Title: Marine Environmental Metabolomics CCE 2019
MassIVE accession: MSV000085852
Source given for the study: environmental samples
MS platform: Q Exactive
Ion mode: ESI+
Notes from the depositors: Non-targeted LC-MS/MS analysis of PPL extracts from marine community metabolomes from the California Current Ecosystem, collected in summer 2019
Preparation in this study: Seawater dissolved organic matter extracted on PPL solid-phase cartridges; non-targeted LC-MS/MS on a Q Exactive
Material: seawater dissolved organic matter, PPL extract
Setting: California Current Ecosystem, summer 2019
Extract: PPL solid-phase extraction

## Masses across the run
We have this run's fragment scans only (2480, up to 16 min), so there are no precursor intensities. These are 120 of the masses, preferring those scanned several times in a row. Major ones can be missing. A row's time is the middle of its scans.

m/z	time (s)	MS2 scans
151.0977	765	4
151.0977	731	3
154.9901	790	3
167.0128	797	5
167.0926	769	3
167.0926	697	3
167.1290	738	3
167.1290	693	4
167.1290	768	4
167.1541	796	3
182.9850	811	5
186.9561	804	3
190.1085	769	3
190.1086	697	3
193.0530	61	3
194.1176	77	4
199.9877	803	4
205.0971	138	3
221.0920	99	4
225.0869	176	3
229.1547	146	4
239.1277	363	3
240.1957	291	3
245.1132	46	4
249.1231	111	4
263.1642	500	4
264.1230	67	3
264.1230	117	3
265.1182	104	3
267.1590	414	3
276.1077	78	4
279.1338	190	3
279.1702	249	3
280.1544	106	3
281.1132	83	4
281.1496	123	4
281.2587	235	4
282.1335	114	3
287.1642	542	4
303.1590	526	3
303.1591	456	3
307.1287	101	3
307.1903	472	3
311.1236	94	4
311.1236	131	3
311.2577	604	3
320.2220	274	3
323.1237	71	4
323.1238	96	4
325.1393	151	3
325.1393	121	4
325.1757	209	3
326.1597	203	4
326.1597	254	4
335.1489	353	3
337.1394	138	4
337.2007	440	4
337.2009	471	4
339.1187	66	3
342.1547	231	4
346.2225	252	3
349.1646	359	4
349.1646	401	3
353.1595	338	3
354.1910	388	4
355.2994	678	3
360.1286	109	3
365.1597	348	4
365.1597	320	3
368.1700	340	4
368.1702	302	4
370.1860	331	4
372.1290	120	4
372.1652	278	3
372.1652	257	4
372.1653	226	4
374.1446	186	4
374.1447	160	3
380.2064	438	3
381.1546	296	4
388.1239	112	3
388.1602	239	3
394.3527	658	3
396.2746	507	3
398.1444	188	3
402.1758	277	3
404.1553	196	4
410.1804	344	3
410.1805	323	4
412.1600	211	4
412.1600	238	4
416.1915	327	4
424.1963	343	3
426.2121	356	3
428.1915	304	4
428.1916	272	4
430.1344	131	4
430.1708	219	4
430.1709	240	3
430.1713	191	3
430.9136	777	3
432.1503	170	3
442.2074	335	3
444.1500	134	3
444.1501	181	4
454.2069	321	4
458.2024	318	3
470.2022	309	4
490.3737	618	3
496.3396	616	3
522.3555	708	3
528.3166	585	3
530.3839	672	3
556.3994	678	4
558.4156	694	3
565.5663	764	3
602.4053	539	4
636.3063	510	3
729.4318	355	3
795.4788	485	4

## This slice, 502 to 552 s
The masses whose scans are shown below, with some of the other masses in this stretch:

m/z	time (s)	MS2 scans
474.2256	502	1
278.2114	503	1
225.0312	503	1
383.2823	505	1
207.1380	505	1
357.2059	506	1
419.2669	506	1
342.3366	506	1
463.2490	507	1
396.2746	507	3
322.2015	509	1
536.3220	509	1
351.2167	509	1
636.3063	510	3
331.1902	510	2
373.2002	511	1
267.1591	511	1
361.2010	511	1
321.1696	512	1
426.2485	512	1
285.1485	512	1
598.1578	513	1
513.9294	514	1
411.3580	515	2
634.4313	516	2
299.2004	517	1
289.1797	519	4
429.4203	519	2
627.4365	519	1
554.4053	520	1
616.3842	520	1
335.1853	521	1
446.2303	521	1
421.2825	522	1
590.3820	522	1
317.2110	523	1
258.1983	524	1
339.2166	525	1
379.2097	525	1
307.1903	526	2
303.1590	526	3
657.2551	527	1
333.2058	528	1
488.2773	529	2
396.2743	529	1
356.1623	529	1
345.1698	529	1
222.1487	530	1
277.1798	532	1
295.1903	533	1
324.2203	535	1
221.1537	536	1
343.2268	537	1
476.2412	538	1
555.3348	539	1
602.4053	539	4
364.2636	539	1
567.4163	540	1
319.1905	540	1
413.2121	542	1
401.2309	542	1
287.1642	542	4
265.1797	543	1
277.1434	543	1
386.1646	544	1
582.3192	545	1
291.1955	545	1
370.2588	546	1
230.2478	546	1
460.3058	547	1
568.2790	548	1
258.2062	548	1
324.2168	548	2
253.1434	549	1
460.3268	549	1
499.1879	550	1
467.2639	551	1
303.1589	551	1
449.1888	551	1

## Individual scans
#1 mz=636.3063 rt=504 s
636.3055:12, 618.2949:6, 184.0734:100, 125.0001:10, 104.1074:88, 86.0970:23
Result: C31H39FN9O5+ fits the precursor's mass; [M+H]+ of C31H38FN9O5. Structure not assigned.
Fragment ions: m/z 86.0970 C5H12N+; m/z 104.1074 C5H14NO+; m/z 618.2949 C31H37FN9O4+ loss of H2O; m/z 636.3055 C31H39FN9O5+ precursor

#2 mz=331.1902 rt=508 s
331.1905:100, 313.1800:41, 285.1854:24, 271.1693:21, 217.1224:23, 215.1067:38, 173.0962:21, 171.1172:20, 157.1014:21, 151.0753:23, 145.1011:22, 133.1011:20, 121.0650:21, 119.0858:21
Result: The ion is C20H27O4+. (p = 0.99).
Fragment ions: m/z 119.0858 C9H11+; m/z 121.0650 C8H9O+; m/z 151.0753 C9H11O2+ loss of C11H16O2; m/z 171.1172 C13H15+ loss of C7H12O4; m/z 173.0962 C12H13O+ loss of C8H14O3; m/z 215.1067 C14H15O2+ loss of C6H12O2; m/z 217.1224 C14H17O2+ loss of C6H10O2; m/z 271.1693 C18H23O2+ loss of C2H4O2; m/z 285.1854 C19H25O2+ loss of CH2O2; m/z 313.1800 C20H25O3+ loss of H2O; m/z 331.1905 C20H27O4+ precursor

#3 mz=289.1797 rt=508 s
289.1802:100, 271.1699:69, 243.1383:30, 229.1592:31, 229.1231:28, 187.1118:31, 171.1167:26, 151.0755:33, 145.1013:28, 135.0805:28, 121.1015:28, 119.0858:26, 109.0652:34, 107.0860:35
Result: The ion is C18H25O3+. (p = 1.00).
Fragment ions: m/z 107.0860 C8H11+ loss of C10H14O3; m/z 109.0652 C7H9O+ loss of C11H16O2; m/z 119.0858 C9H11+ loss of C9H14O3; m/z 135.0805 C9H11O+ loss of C9H14O2; m/z 151.0755 C9H11O2+ loss of C9H14O; m/z 171.1167 C13H15+ loss of C5H10O3; m/z 187.1118 C13H15O+ loss of C5H10O2; m/z 229.1231 C15H17O2+ loss of C3H8O; m/z 229.1592 C16H21O+ loss of C2H4O2; m/z 243.1383 C16H19O2+ loss of C2H6O; m/z 271.1699 C18H23O2+ loss of H2O; m/z 289.1802 C18H25O3+ precursor

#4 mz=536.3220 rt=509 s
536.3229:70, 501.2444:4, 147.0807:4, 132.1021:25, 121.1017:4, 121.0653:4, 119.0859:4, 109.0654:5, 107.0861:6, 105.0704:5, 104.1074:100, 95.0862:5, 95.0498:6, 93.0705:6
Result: Candidate ion formulas, none certain: C29H46NO8+ 0.74. Assuming C29H46NO8+: assigned product ions: 147.0807 C10H11O+, 121.0653 C8H9O+, 119.0859 C9H11+, 109.0654 C7H9O+, 107.0861 C8H11+, 105.0704 C8H9+, 95.0862 C7H11+, 95.0498 C6H7O+, 93.0705 C7H9+. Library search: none.

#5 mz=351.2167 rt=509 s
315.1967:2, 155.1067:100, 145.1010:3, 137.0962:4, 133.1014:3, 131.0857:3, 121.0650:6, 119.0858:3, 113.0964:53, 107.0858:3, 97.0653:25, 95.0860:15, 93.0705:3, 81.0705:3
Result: The ion is C20H31O5+. (p = 0.99).
Fragment ions: m/z 95.0860 C7H11+; m/z 97.0653 C6H9O+; m/z 113.0964 C7H13O+; m/z 121.0650 C8H9O+; m/z 155.1067 C9H15O2+ loss of C11H16O3

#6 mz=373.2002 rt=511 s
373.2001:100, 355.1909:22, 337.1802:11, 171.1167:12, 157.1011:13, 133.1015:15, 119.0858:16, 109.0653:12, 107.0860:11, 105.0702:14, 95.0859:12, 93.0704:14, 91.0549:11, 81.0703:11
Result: The ion is C22H29O5+. (p = 1.00).
Fragment ions: m/z 81.0703 C6H9+; m/z 91.0549 C7H7+; m/z 93.0704 C7H9+; m/z 95.0859 C7H11+; m/z 105.0702 C8H9+; m/z 107.0860 C8H11+; m/z 109.0653 C7H9O+; m/z 119.0858 C9H11+; m/z 171.1167 C13H15+; m/z 337.1802 C22H25O3+ loss of 2 H2O; m/z 355.1909 C22H27O4+ loss of H2O; m/z 373.2001 C22H29O5+ precursor

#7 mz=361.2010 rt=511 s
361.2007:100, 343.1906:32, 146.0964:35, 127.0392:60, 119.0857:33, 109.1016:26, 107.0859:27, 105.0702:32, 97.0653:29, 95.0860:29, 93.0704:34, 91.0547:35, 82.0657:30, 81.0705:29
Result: The ion is C21H29O5+. (p = 1.00).
Fragment ions: m/z 81.0705 C6H9+; m/z 91.0547 C7H7+; m/z 93.0704 C7H9+; m/z 95.0860 C7H11+; m/z 97.0653 C6H9O+; m/z 105.0702 C8H9+; m/z 107.0859 C8H11+; m/z 109.1016 C8H13+; m/z 119.0857 C9H11+; m/z 127.0392 C6H7O3+; m/z 343.1906 C21H27O4+ loss of H2O; m/z 361.2007 C21H29O5+ precursor

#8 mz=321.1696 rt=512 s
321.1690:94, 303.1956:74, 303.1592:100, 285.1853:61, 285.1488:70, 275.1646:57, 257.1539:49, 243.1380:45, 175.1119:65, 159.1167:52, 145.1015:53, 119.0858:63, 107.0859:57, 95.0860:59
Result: The ion is C18H25O5+. (p = 0.98).
Fragment ions: m/z 95.0860 C7H11+; m/z 107.0859 C8H11+; m/z 119.0858 C9H11+; m/z 159.1167 C12H15+ loss of C6H10O5; m/z 175.1119 C12H15O+ loss of C6H10O4; m/z 243.1380 C16H19O2+ loss of C2H6O3; m/z 257.1539 C17H21O2+ loss of CH2O2 + H2O; m/z 275.1646 C17H23O3+ loss of CH2O2; m/z 285.1488 C18H21O3+ loss of 2 H2O; m/z 303.1592 C18H23O4+ loss of H2O; m/z 321.1690 C18H25O5+ precursor

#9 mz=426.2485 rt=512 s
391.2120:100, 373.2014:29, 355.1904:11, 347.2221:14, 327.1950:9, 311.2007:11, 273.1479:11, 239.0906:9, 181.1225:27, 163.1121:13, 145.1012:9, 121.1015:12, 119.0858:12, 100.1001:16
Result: Ion C22H36NO7+, likely [M+NH4]+ of C22H32O7; structure open. (p = 0.99).
Fragment ions: m/z 119.0858 C9H11+; m/z 163.1121 C11H15O+; m/z 181.1225 C11H17O2+; m/z 311.2007 C21H27O2+; m/z 347.2221 C21H31O4+ loss of CH5NO3; m/z 355.1904 C22H27O4+; m/z 373.2014 C22H29O5+ loss of 2 H2O + NH3; m/z 391.2120 C22H31O6+ loss of H2O + NH3

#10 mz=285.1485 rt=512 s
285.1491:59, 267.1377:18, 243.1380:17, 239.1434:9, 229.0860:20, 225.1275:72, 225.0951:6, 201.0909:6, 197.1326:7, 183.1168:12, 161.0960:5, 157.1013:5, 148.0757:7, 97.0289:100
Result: The ion is C18H21O3+. (p = 1.00).
Fragment ions: m/z 97.0289 C5H5O2+ loss of C13H16O; m/z 161.0960 C11H13O+ loss of C7H8O2; m/z 183.1168 C14H15+ loss of C4H6O3; m/z 197.1326 C15H17+ loss of C3H4O3; m/z 201.0909 C13H13O2+ loss of C5H8O; m/z 225.1275 C16H17O+ loss of C2H4O2; m/z 229.0860 C14H13O3+ loss of C4H8; m/z 239.1434 C17H19O+ loss of CH2O2; m/z 243.1380 C16H19O2+ loss of C2H2O; m/z 267.1377 C18H19O2+ loss of H2O; m/z 285.1491 C18H21O3+ precursor

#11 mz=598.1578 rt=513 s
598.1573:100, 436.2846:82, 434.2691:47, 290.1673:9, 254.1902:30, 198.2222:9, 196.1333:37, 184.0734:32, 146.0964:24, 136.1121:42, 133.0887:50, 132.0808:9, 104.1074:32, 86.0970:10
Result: By mass alone: 146.0964 C10H12N+, 136.1121 C9H14N+, 132.0808 C9H10N+, 104.1074 C5H14NO+, 86.0970 C5H12N+. No formula scored well. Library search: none.

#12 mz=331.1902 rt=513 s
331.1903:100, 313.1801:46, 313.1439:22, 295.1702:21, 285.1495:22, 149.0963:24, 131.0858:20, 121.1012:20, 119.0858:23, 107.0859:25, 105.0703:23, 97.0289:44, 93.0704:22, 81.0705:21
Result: The ion is C20H27O4+. (p = 1.00).
Fragment ions: m/z 81.0705 C6H9+; m/z 93.0704 C7H9+; m/z 97.0289 C5H5O2+; m/z 105.0703 C8H9+; m/z 107.0859 C8H11+; m/z 119.0858 C9H11+; m/z 131.0858 C10H11+; m/z 149.0963 C10H13O+ loss of C10H14O3; m/z 285.1495 C18H21O3+ loss of C2H6O; m/z 295.1702 C20H23O2+ loss of 2 H2O; m/z 313.1801 C20H25O3+ loss of H2O; m/z 331.1903 C20H27O4+ precursor

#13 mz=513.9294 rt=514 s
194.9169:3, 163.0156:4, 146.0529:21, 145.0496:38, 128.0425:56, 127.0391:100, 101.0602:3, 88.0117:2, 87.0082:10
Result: By mass alone: 145.0496 C6H9O4+, 127.0391 C6H7O3+, 87.0082 C3H3O3+. No formula scored well. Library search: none.

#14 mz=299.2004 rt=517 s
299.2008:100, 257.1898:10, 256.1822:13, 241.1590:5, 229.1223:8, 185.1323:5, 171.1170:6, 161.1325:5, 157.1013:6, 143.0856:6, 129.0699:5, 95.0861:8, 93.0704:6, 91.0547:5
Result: The ion is C20H27O2+. (p = 1.00).
Fragment ions: m/z 91.0547 C7H7+; m/z 93.0704 C7H9+; m/z 95.0861 C7H11+; m/z 129.0699 C10H9+ loss of C10H18O2; m/z 143.0856 C11H11+ loss of C9H16O2; m/z 161.1325 C12H17+ loss of C8H10O2; m/z 171.1170 C13H15+ loss of C7H12O2; m/z 185.1323 C14H17+ loss of C6H10O2; m/z 229.1223 C15H17O2+ loss of C5H10; m/z 241.1590 C17H21O+ loss of C3H6O; m/z 256.1822 C18H24O+•; m/z 257.1898 C18H25O+ loss of C2H2O; m/z 299.2008 C20H27O2+ precursor

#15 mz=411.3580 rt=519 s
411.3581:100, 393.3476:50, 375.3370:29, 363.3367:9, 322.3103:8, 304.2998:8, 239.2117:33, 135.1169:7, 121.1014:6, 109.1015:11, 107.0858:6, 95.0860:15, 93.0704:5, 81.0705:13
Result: The ion is C24H47N2O3+. (p = 0.97).
Fragment ions: m/z 81.0705 C6H9+; m/z 93.0704 C7H9+; m/z 95.0860 C7H11+; m/z 107.0858 C8H11+; m/z 109.1015 C8H13+; m/z 135.1169 C10H15+; m/z 239.2117 C14H27N2O+ loss of C10H20O2; m/z 304.2998 C21H38N+ loss of C3H9NO3; m/z 322.3103 C21H40NO+ loss of C3H7NO2; m/z 375.3370 C24H43N2O+ loss of 2 H2O; m/z 393.3476 C24H45N2O2+ loss of H2O; m/z 411.3581 C24H47N2O3+ precursor

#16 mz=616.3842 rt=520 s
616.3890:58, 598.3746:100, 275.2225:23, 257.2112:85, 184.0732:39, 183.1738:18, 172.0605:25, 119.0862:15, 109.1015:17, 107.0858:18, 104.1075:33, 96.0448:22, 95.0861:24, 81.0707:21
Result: Formula only (level 4): C35H53NO8, [M+H]+.
Fragment ions: m/z 81.0707 C6H9+; m/z 95.0861 C7H11+; m/z 96.0448 C5H6NO+; m/z 104.1075 C5H14NO+; m/z 107.0858 C8H11+; m/z 109.1015 C8H13+; m/z 119.0862 C9H11+; m/z 172.0605 C7H10NO4+; m/z 257.2112 C15H29O3+; m/z 275.2225 C15H31O4+; m/z 598.3746 C35H52NO7+ loss of H2O; m/z 616.3890 C35H54NO8+ precursor

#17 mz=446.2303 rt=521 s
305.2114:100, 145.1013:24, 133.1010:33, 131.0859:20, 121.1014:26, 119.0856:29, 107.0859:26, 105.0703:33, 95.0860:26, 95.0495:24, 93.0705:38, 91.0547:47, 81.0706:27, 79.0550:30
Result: [M+H]+ of LPE 16:4, C21H36NO7P (rule-based lipid annotation).
Fragment ions: m/z 79.0550 C6H7+; m/z 81.0706 C6H9+; m/z 91.0547 C7H7+; m/z 93.0705 C7H9+; m/z 95.0495 C6H7O+; m/z 95.0860 C7H11+; m/z 105.0703 C8H9+; m/z 107.0859 C8H11+; m/z 119.0856 C9H11+; m/z 131.0859 C10H11+; m/z 305.2114 C19H29O3+ loss of C2H8NO4P

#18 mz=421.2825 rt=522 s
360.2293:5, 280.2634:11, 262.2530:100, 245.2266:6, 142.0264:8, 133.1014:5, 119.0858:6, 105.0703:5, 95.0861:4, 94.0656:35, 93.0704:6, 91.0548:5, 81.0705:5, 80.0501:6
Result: Ion C20H42N2O5P+, likely [M+H]+ of C20H41N2O5P; structure open. (p = 0.98). Likely class: Organic phosphoric acids and derivatives.
Chance of each structure for C20H41N2O5P [M+H]+: CCCCCCCCCC=CCCC=CC(O)C(N)COP(=O)(O)OCCN (in silico) (16%); other (84%)
Fragment ions: m/z 80.0501 C5H6N+; m/z 81.0705 C6H9+; m/z 91.0548 C7H7+; m/z 93.0704 C7H9+; m/z 94.0656 C6H8N+; m/z 95.0861 C7H11+; m/z 105.0703 C8H9+; m/z 119.0858 C9H11+; m/z 142.0264 C2H9NO4P+; m/z 245.2266 C18H29+; m/z 262.2530 C18H32N+; m/z 280.2634 C18H34NO+ loss of C2H8NO4P

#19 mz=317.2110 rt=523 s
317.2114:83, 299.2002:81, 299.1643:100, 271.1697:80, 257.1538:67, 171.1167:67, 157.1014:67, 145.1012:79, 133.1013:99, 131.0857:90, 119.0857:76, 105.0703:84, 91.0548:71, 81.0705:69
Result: The ion is C20H29O3+. (p = 1.00).
Fragment ions: m/z 81.0705 C6H9+; m/z 91.0548 C7H7+; m/z 105.0703 C8H9+; m/z 119.0857 C9H11+ loss of C11H18O3; m/z 131.0857 C10H11+ loss of C10H18O3; m/z 171.1167 C13H15+ loss of C7H14O3; m/z 257.1538 C17H21O2+ loss of C3H8O; m/z 271.1697 C18H23O2+ loss of C2H6O; m/z 317.2114 C20H29O3+ precursor

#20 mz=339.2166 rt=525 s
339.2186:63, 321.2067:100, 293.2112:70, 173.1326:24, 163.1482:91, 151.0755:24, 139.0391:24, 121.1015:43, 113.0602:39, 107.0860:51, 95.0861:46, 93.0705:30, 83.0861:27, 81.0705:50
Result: The ion is C19H31O5+. (p = 1.00).
Fragment ions: m/z 81.0705 C6H9+; m/z 83.0861 C6H11+; m/z 93.0705 C7H9+; m/z 95.0861 C7H11+; m/z 107.0860 C8H11+; m/z 113.0602 C6H9O2+; m/z 139.0391 C7H7O3+; m/z 151.0755 C9H11O2+ loss of C10H20O3; m/z 163.1482 C12H19+ loss of C7H12O5; m/z 173.1326 C13H17+ loss of C6H14O5; m/z 293.2112 C18H29O3+ loss of CH2O2; m/z 321.2067 C19H29O4+ loss of H2O; m/z 339.2186 C19H31O5+ precursor

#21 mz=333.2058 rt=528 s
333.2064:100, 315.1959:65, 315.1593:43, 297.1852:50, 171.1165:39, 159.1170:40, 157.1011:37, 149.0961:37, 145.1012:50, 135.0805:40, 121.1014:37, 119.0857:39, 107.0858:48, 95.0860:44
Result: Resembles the [M+H-H2O]+ spectrum of 12,15-dihydroxy-7-methyl-8-oxabicyclo[11.3.0]hexadeca-2,10-dien-9-one (CC1CCCC=CC2CC(O)CC2C(O)C=CC(=O)O1, m/z 263.1642); the precursor differs by +C4H6O. (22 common, 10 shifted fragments) Ion formula C20H29O4+. The scaffold is a hypothesis.
Fragment ions: m/z 95.0860 C7H11+; m/z 107.0858 C8H11+; m/z 119.0857 C9H11+; m/z 135.0805 C9H11O+ loss of C11H18O3; m/z 149.0961 C10H13O+ loss of C10H16O3; m/z 159.1170 C12H15+ loss of C8H14O4; m/z 171.1165 C13H15+ loss of C7H14O4; m/z 297.1852 C20H25O2+ loss of 2 H2O; m/z 315.1959 C20H27O3+ loss of H2O; m/z 333.2064 C20H29O4+ precursor

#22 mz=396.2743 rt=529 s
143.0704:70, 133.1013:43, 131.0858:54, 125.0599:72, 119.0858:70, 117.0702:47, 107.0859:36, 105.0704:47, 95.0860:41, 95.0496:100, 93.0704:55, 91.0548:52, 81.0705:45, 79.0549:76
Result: Ion C22H38NO5+, likely [M+NH4]+ of C22H34O5; structure open. (p = 0.84).
Fragment ions: m/z 79.0549 C6H7+; m/z 81.0705 C6H9+; m/z 91.0548 C7H7+; m/z 93.0704 C7H9+; m/z 95.0496 C6H7O+; m/z 95.0860 C7H11+; m/z 105.0704 C8H9+; m/z 107.0859 C8H11+; m/z 117.0702 C9H9+; m/z 119.0858 C9H11+; m/z 125.0599 C7H9O2+; m/z 131.0858 C10H11+; m/z 143.0704 C7H11O3+

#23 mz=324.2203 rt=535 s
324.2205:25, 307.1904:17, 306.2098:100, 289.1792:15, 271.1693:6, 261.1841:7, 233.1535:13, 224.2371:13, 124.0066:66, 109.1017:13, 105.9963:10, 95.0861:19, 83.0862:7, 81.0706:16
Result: Ion C15H34NO4S+, likely [M+H]+ of C15H33NO4S; structure open. (p = 0.95).
Chance of each structure for C15H33NO4S [M+H]+: CCCCCCCCCCCCC(O)C(N)CS(=O)(=O)O (in silico) (13%); CC(C)CCCCCCCCCC(O)C(N)CS(=O)(=O)O (in silico) (3%); other (84%)
Fragment ions: m/z 81.0706 C6H9+; m/z 83.0862 C6H11+; m/z 95.0861 C7H11+; m/z 105.9963 C2H4NO2S+; m/z 109.1017 C8H13+; m/z 124.0066 C2H6NO3S+; m/z 224.2371 C15H30N+; m/z 306.2098 C15H32NO3S+ loss of H2O; m/z 324.2205 C15H34NO4S+ precursor

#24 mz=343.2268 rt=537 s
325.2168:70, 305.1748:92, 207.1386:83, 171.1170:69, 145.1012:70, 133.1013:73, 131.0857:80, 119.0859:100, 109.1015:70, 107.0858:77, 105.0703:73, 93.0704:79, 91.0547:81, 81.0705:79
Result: The ion is C22H31O3+. (p = 1.00).
Fragment ions: m/z 81.0705 C6H9+; m/z 91.0547 C7H7+; m/z 93.0704 C7H9+; m/z 105.0703 C8H9+; m/z 107.0858 C8H11+; m/z 109.1015 C8H13+; m/z 119.0859 C9H11+; m/z 131.0857 C10H11+; m/z 171.1170 C13H15+ loss of C9H16O3; m/z 207.1386 C13H19O2+ loss of C9H12O; m/z 325.2168 C22H29O2+ loss of H2O

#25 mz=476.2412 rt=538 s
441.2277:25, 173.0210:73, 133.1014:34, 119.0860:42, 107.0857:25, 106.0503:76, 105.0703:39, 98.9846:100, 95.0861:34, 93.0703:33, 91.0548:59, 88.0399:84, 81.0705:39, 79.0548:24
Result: By mass alone: 119.0860 C9H11+, 107.0857 C8H11+, 106.0503 C3H8NO3+, 105.0703 C8H9+, 95.0861 C7H11+, 93.0703 C7H9+, 91.0548 C7H7+, 88.0399 C3H6NO2+, 81.0705 C6H9+, 79.0548 C6H7+. Candidate ion formulas, none certain: C22H39NO8P+ 0.46. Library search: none.

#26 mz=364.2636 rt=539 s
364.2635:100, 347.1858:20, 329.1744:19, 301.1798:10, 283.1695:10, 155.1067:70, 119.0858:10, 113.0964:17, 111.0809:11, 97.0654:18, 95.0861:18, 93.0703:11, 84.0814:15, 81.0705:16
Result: By mass alone: 155.1067 C9H15O2+, 119.0858 C9H11+, 113.0964 C7H13O+, 111.0809 C7H11O+, 97.0654 C6H9O+, 95.0861 C7H11+, 93.0703 C7H9+, 84.0814 C5H10N+, 81.0705 C6H9+. No formula scored well. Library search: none.

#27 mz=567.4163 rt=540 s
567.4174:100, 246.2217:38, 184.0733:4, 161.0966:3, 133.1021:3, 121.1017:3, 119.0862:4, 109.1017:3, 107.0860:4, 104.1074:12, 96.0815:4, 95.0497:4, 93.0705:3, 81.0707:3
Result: By mass alone: 119.0862 C9H11+, 109.1017 C8H13+, 107.0860 C8H11+, 104.1074 C5H14NO+, 96.0815 C6H10N+, 95.0497 C6H7O+, 93.0705 C7H9+. Candidate ion formulas, none certain: C35H55N2O4+ 0.23. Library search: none.

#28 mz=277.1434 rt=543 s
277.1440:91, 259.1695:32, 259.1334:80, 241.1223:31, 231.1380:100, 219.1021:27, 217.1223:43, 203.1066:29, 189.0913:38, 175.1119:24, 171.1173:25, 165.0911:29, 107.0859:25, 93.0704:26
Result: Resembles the [M+H-H2O]+ spectrum of artemisinin (CC1CCC2C(C)C(=O)OC3OC4(C)CCC1C32OO4, m/z 265.1434); the precursor differs by +C. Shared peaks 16, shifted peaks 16. Ion formula C16H21O4+. The link is tentative.
Fragment ions: m/z 93.0704 C7H9+ loss of C9H12O4; m/z 107.0859 C8H11+ loss of C8H10O4; m/z 165.0911 C10H13O2+ loss of C6H8O2; m/z 171.1173 C13H15+ loss of C3H6O4; m/z 175.1119 C12H15O+ loss of C4H6O3; m/z 189.0913 C12H13O2+ loss of C4H8O2; m/z 203.1066 C13H15O2+ loss of C3H6O2; m/z 217.1223 C14H17O2+ loss of C2H4O2; m/z 219.1021 C13H15O3+ loss of C3H6O; m/z 231.1380 C15H19O2+ loss of CH2O2; m/z 241.1223 C16H17O2+ loss of 2 H2O; m/z 259.1334 C16H19O3+ loss of H2O; m/z 277.1440 C16H21O4+ precursor

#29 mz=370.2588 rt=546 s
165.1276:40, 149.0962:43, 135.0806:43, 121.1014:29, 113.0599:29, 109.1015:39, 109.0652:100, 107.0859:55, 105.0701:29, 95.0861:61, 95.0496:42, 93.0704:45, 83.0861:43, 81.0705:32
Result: Ion C20H36NO5+, likely [M+NH4]+ of C20H32O5; structure open. (p = 0.94).
Fragment ions: m/z 81.0705 C6H9+; m/z 83.0861 C6H11+; m/z 93.0704 C7H9+; m/z 95.0496 C6H7O+; m/z 95.0861 C7H11+; m/z 105.0701 C8H9+; m/z 107.0859 C8H11+; m/z 109.0652 C7H9O+; m/z 109.1015 C8H13+; m/z 113.0599 C6H9O2+; m/z 135.0806 C9H11O+; m/z 149.0962 C10H13O+; m/z 165.1276 C11H17O+

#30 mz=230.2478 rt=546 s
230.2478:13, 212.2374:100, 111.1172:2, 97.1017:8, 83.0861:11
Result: The ion is C14H32NO+. (p = 1.00).
Fragment ions: m/z 83.0861 C6H11+; m/z 97.1017 C7H13+; m/z 212.2374 C14H30N+ loss of H2O; m/z 230.2478 C14H32NO+ precursor

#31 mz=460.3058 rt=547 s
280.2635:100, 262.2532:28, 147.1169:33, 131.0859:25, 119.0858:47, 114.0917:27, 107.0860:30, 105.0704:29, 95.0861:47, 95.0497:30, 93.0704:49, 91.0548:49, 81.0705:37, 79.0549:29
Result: The ion is C27H42NO5+. (p = 0.99).
Fragment ions: m/z 79.0549 C6H7+; m/z 81.0705 C6H9+; m/z 91.0548 C7H7+; m/z 93.0704 C7H9+; m/z 95.0497 C6H7O+; m/z 95.0861 C7H11+; m/z 105.0704 C8H9+; m/z 107.0860 C8H11+; m/z 114.0917 C6H12NO+; m/z 119.0858 C9H11+; m/z 131.0859 C10H11+; m/z 147.1169 C11H15+; m/z 262.2532 C18H32N+ loss of C9H10O5; m/z 280.2635 C18H34NO+ loss of C9H8O4

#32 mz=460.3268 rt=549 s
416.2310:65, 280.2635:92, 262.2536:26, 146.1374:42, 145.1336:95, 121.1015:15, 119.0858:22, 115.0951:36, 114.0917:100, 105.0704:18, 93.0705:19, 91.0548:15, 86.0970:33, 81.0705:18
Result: Neutral losses: C6H12O6 to 280.2635. By mass alone: 145.1336 C7H17N2O+, 119.0858 C9H11+, 114.0917 C6H12NO+, 105.0704 C8H9+, 93.0705 C7H9+, 91.0548 C7H7+, 86.0970 C5H12N+, 81.0705 C6H9+. No formula scored well. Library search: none.

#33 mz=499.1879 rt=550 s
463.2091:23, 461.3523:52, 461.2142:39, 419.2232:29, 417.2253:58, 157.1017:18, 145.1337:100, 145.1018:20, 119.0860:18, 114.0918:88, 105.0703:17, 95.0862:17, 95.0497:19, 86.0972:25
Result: Neutral losses: HPO3 to 419.2232. By mass alone: 145.1337 C7H17N2O+, 119.0860 C9H11+, 114.0918 C6H12NO+, 105.0703 C8H9+, 95.0862 C7H11+, 95.0497 C6H7O+. No formula scored well. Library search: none.

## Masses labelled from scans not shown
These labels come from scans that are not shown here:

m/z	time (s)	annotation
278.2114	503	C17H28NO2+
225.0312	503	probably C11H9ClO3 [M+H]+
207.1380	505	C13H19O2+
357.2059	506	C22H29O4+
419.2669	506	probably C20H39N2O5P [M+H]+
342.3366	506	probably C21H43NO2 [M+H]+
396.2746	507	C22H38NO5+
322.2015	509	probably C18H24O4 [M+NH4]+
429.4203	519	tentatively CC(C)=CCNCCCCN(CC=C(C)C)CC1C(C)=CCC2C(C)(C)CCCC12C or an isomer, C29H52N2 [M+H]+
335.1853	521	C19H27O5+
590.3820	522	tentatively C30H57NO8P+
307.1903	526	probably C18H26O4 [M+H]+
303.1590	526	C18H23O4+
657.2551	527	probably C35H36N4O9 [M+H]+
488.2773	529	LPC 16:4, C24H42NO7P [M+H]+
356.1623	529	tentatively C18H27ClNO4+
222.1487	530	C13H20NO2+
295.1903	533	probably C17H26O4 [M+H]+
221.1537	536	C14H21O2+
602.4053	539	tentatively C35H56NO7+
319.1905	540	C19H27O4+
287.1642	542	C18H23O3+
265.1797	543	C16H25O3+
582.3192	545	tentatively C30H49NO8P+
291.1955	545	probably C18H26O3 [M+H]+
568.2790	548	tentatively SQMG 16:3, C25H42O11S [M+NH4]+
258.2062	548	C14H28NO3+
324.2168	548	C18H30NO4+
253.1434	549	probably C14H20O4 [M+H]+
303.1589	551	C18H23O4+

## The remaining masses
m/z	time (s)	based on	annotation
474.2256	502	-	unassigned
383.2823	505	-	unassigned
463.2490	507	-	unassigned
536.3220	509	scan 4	unassigned
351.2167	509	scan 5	C20H31O5+
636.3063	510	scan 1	probably C31H38FN9O5 [M+H]+
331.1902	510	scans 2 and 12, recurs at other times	C20H27O4+ (perhaps background, or a peak's tail)
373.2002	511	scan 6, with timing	probably [M+H-2H2O]+ of the molecule that gives 426.2485 (C22H32O7)
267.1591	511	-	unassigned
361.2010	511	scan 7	C21H29O5+
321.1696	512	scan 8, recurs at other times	C18H25O5+ (perhaps background, or a peak's tail)
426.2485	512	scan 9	probably C22H32O7 [M+NH4]+
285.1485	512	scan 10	C18H21O3+
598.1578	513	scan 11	unassigned
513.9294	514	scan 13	unassigned
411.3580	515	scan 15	C24H47N2O3+
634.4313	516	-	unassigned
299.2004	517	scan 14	C20H27O2+
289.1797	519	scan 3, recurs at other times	C18H25O3+ (perhaps background, or a peak's tail)
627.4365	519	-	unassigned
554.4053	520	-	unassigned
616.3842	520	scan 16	probably C35H53NO8 [M+H]+
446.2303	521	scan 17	LPE 16:4, C21H36NO7P [M+H]+
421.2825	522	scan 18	probably C20H41N2O5P [M+H]+
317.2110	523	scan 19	C20H29O3+
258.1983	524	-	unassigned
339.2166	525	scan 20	C19H31O5+
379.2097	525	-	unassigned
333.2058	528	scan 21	C20H29O4+
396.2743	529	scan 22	probably C22H34O5 [M+NH4]+
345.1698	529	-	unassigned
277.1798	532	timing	probably [M+H-H2O]+ of the molecule that gives 295.1903 (C17H26O4)
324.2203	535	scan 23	probably C15H33NO4S [M+H]+
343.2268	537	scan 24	C22H31O3+
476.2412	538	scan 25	unassigned
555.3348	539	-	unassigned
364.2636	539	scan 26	unassigned
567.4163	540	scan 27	unassigned
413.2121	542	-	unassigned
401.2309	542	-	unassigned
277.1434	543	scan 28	C16H21O4+
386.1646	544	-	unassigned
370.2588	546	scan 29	probably C20H32O5 [M+NH4]+
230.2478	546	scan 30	C14H32NO+
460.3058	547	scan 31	C27H42NO5+
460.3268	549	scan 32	unassigned
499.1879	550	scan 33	unassigned
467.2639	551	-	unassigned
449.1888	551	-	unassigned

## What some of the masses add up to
- At 512 s, 2 masses probably come from one molecule, C22H32O7: 426.2485 [M+NH4]+ and 373.2002 [M+H-2H2O]+.
- At 533 s, 2 masses probably come from one molecule, C17H26O4: 295.1903 [M+H]+ and 277.1798 [M+H-H2O]+.